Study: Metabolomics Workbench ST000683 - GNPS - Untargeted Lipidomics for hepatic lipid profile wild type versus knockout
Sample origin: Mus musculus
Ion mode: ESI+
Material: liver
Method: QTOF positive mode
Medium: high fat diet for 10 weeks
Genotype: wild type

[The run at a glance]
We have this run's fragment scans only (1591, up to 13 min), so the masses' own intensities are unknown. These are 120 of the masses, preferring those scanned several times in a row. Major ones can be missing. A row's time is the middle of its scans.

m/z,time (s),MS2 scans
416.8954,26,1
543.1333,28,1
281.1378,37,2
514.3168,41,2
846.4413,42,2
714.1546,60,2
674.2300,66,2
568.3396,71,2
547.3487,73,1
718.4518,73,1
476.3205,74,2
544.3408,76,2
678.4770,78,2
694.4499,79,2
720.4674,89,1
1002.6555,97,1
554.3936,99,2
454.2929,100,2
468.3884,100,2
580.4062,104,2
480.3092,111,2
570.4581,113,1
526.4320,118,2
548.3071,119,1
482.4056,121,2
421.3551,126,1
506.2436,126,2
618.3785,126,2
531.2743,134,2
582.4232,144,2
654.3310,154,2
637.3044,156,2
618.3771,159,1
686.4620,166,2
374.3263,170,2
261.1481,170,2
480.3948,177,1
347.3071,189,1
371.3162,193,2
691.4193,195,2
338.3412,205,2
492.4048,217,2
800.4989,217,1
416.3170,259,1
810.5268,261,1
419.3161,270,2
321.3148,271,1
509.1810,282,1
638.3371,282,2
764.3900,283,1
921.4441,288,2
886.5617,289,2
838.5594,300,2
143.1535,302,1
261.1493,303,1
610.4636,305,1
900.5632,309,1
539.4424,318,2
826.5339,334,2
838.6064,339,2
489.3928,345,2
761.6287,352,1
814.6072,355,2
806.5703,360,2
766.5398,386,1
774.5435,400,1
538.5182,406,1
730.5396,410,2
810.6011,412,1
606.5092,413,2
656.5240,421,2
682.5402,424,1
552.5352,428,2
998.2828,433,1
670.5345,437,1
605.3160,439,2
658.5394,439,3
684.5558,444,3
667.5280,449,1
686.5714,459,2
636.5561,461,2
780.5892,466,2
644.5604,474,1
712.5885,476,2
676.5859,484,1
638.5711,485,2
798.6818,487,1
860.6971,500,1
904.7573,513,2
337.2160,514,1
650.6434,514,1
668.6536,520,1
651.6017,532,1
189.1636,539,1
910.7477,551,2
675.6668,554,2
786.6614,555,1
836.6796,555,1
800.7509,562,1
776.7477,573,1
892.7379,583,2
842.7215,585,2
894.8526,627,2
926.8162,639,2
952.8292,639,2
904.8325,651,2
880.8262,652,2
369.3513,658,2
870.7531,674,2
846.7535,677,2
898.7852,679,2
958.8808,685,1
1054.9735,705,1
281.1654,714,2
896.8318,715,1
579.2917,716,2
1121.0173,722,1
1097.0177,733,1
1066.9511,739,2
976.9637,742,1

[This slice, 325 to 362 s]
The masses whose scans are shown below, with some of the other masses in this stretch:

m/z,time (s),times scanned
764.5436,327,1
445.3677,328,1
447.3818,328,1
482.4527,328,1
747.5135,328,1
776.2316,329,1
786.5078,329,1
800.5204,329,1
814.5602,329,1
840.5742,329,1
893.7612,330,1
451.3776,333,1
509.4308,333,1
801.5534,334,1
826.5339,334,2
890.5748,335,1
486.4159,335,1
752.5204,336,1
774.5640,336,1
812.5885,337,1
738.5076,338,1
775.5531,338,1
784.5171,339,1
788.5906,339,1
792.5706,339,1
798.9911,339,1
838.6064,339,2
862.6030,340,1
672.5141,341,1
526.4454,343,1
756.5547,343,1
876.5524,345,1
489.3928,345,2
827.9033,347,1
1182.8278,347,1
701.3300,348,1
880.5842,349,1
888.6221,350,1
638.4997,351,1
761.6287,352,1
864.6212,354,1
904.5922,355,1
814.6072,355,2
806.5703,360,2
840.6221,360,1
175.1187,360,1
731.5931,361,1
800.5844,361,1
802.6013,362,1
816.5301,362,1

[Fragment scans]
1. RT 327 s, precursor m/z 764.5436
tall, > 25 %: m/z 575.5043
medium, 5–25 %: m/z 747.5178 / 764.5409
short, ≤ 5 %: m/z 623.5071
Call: Assigned product ions: 747.5178 C40H76O10P+, 575.5043 C37H67O4+. Likely formula C40H75O10P ([M+NH4]+, ion C40H79NO10P+).

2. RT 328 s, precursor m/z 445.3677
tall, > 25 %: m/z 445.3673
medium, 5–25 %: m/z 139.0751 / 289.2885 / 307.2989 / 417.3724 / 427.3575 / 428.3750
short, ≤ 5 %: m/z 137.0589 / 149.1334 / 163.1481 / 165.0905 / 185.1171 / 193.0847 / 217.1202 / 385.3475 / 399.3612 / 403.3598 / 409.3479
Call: The ion is C29H49O3+.

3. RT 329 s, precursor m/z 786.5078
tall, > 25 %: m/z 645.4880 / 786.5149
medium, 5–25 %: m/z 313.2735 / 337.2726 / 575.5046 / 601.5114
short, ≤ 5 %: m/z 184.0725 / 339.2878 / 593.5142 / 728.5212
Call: [M+H]+ of PE 40:9, C45H72NO8P (rule-based lipid annotation).

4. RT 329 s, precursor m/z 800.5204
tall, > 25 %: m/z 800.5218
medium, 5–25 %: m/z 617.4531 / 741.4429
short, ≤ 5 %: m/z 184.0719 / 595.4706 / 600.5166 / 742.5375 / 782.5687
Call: A weak lead: PC 36:6, C44H76NO8P, [M+Na]+.

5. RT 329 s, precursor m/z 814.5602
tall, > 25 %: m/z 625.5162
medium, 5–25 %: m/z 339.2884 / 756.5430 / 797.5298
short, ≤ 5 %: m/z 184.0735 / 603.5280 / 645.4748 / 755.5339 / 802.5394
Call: Fragments: 797.5298 C44H78O10P+, 339.2884 C21H39O3+. [M+NH4]+ of PG 38:5, C44H77O10P (rule-based lipid annotation). Only the total of carbons and double bonds is known.

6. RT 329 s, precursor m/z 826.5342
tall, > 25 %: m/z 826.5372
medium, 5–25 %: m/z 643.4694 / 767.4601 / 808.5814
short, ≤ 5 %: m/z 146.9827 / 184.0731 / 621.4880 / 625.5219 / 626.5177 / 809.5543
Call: Likely formula C46H78NO8P ([M+Na]+, ion C46H78NNaO8P+). Likely class: Glycerophospholipids.

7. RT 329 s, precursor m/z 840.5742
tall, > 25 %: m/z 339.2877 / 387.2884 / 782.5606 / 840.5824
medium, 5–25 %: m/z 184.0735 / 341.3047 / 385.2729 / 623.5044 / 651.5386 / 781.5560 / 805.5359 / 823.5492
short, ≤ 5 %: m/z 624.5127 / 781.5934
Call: Precursor loses NH3 to 823.5492, H2O + NH3 to 805.5359. Formula: undetermined. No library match.

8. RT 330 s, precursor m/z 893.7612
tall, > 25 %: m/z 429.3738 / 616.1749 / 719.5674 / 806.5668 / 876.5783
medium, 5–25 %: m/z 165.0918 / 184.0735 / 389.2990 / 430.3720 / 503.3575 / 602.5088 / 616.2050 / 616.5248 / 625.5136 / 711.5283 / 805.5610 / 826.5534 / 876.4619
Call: Ion formula probably C58H101O6+. This ion alone may not settle the call.

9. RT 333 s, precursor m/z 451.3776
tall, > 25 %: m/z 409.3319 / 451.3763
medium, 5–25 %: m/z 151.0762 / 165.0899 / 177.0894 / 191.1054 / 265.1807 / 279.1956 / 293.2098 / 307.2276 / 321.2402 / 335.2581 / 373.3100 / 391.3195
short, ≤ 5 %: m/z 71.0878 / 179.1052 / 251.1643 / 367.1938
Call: Precursor loses C3H6 to 409.3319. By mass alone: 151.0762 C9H11O2+. Formula: undetermined. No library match.

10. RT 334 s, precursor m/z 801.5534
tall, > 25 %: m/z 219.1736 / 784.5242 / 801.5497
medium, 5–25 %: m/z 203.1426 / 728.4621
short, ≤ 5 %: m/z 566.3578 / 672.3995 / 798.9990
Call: Precursor loses NH3 to 784.5242. [M+NH4]+ of C48H69N3O6; best candidate, uncertain: Irganox 3114, CC(C)(C)c1cc(Cn2c(=O)n(Cc3cc(C(C)(C)C)c(O)c(C(C)(C)C)c3)c(=O)n(Cc3cc(C(C)(C)C)c(O)c(C(C)(C)C)c3)c2=O)cc(C(C)(C)C)c1O.
Chance of each structure for C48H69N3O6 [M+NH4]+:
Irganox 3114, CC(C)(C)c1cc(Cn2c(=O)n(Cc3cc(C(C)(C)C)c(O)c(C(C)(C)C)c3)c(=O)n(Cc3cc(C(C)(C)C)c(O)c(C(C)(C)C)c3)c2=O)cc(C(C)(C)C)c1O: 0.66
other: 0.34

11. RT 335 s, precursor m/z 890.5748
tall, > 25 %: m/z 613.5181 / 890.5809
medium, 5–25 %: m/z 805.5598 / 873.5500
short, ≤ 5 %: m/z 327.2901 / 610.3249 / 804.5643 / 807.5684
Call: Fragments: 873.5500 C46H82O13P+, 805.5598 C43H82O11P+, 613.5181 C40H69O4+, 327.2901 C20H39O3+. Level 3: PI 37:4 | C46H81O13P | [M+NH4]+.

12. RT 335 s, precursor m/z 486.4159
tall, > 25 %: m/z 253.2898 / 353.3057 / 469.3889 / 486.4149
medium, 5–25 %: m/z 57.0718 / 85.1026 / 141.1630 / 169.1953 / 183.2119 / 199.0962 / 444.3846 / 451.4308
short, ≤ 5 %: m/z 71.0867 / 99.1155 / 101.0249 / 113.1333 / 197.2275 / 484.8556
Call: Likely formula C28H52O5 ([M+NH4]+, ion C28H56NO5+).

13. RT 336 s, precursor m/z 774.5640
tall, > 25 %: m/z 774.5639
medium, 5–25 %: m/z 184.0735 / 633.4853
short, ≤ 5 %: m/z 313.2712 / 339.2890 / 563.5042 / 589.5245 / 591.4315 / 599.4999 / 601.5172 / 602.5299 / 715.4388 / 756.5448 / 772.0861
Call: Probably PC 34:2;O, C42H80NO9P, as [M+H]+.

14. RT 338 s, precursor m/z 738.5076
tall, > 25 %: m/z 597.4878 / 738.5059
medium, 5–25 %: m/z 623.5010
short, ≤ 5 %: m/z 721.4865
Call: phosphatidylethanolamine; PE 36:5; C41H72NO8P; [M+H]+. Sum composition; the individual chains are not resolved.

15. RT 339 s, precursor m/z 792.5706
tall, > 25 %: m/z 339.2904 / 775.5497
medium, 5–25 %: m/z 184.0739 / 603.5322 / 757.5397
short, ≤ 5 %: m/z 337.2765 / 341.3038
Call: The ion is C42H83NO10P+. This scan alone may not settle the call.

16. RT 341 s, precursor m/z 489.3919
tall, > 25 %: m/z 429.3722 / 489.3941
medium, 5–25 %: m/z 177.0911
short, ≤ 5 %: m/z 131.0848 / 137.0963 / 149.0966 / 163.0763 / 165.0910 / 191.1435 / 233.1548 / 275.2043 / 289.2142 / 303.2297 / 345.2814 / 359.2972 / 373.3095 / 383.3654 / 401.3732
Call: The ion is C31H53O4+.

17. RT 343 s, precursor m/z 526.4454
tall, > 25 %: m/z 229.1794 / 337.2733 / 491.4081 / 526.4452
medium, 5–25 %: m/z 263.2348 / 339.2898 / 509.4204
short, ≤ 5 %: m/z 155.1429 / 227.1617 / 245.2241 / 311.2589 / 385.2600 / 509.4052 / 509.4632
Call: diacylglycerol; DG 10:0_18:2; C31H56O5; [M+NH4]+.

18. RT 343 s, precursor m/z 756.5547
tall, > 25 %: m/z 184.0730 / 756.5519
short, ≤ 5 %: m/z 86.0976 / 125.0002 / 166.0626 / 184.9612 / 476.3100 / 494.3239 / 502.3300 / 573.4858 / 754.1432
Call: Lipid: PC 34:3 (C42H78NO8P, [M+H]+).

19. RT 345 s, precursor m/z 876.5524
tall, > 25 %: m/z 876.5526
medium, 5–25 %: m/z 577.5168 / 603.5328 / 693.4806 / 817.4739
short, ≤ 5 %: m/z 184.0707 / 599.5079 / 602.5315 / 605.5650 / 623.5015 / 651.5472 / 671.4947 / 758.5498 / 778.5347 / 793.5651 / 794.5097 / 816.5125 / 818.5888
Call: Likely formula C50H80NO8P ([M+Na]+, ion C50H80NNaO8P+). This scan alone may not settle the call.

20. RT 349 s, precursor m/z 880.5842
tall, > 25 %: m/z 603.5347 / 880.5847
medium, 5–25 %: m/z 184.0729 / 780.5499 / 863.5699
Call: Likely formula C45H83O13P ([M+NH4]+, ion C45H87NO13P+).

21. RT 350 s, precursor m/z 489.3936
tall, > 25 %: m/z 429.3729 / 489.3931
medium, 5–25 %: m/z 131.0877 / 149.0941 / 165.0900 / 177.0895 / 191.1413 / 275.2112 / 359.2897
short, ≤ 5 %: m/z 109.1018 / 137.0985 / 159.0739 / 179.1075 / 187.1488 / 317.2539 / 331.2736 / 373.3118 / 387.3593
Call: Precursor loses C2H4O2 to 429.3729. Ion formula probably C31H53O4+. This scan alone may not settle the call.

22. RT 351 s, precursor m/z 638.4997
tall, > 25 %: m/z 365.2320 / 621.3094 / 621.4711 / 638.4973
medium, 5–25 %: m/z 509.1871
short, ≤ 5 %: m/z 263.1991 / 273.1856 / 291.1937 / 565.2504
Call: Precursor loses NH3 to 621.4711. Formula candidates: C37H68NO7+, score 0.85. Top candidate: [M+NH4]+ of C37H64O7. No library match.

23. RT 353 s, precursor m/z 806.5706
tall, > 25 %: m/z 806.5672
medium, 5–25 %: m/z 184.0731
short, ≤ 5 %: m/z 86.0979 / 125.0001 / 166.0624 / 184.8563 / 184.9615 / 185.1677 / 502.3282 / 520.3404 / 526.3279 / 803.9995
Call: Assigned product ions: 184.0731 C5H15NO4P+, 125.0001 C2H6O4P+. phosphatidylcholine; PC 38:6; C46H80NO8P; [M+H]+.

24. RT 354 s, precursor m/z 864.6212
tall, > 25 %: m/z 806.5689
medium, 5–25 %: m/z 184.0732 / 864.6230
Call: Ion formula probably C46H88NO13+. What was isolated is the M+2 isotope of that ion.

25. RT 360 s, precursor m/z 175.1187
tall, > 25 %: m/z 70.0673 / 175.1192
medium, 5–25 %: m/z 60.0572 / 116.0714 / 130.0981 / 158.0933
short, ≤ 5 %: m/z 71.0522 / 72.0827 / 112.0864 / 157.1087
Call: Arginine, C6H14N4O2, [M+H]+, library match (level 2). SMILES N=C(N)NCCCC(N)C(=O)O

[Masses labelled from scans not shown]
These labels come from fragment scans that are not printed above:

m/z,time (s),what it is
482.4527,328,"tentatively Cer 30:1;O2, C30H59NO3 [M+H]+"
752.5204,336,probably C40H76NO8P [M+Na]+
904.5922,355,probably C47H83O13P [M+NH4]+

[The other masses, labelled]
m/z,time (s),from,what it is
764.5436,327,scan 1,probably C40H75O10P [M+NH4]+
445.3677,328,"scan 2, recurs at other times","C29H49O3+ (perhaps background, or a peak's tail)"
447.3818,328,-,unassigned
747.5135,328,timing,probably [M+H]+ of the molecule that gives 764.5436 (C40H75O10P)
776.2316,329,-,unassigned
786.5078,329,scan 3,"PE 40:9, C45H72NO8P [M+H]+"
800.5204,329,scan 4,"tentatively PC 36:6, C44H76NO8P [M+Na]+"
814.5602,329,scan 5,"PG 38:5 or its isomer BMP, C44H77O10P [M+NH4]+"
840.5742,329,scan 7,unassigned
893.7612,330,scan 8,tentatively C58H101O6+
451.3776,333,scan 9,unassigned
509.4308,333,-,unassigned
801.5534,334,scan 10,"tentatively Irganox 3114, C48H69N3O6 [M+NH4]+, usually a lab contaminant"
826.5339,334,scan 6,probably C46H78NO8P [M+Na]+
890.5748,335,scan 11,"PI 37:4, C46H81O13P [M+NH4]+"
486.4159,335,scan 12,probably C28H52O5 [M+NH4]+
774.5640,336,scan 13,"likely PC 34:2;O, C42H80NO9P [M+H]+"
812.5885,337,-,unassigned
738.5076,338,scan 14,"PE 36:5, C41H72NO8P [M+H]+"
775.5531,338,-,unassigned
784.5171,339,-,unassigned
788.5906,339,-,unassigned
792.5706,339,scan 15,probably C42H83NO10P+
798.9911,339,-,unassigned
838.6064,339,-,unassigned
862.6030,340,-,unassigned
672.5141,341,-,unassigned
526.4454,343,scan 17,"DG 10:0_18:2, C31H56O5 [M+NH4]+"
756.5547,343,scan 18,"PC 34:3, C42H78NO8P [M+H]+"
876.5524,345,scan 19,probably C50H80NO8P [M+Na]+
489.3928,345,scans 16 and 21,C31H53O4+
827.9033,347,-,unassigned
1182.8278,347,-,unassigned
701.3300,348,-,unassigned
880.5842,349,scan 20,probably C45H83O13P [M+NH4]+
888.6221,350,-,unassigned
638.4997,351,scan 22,unassigned
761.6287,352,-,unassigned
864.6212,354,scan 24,perhaps an isotope peak of C46H88NO13+
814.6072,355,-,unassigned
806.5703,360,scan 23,"PC 38:6, C46H80NO8P [M+H]+"
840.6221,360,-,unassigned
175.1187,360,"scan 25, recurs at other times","putatively Arginine, C6H14N4O2 [M+H]+ (perhaps background, or a peak's tail)"
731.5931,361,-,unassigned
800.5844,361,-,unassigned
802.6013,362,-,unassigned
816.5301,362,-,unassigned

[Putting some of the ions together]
- At 327 s, 2 masses probably come from one molecule, C40H75O10P: 764.5436 [M+NH4]+ and 747.5135 [M+H]+.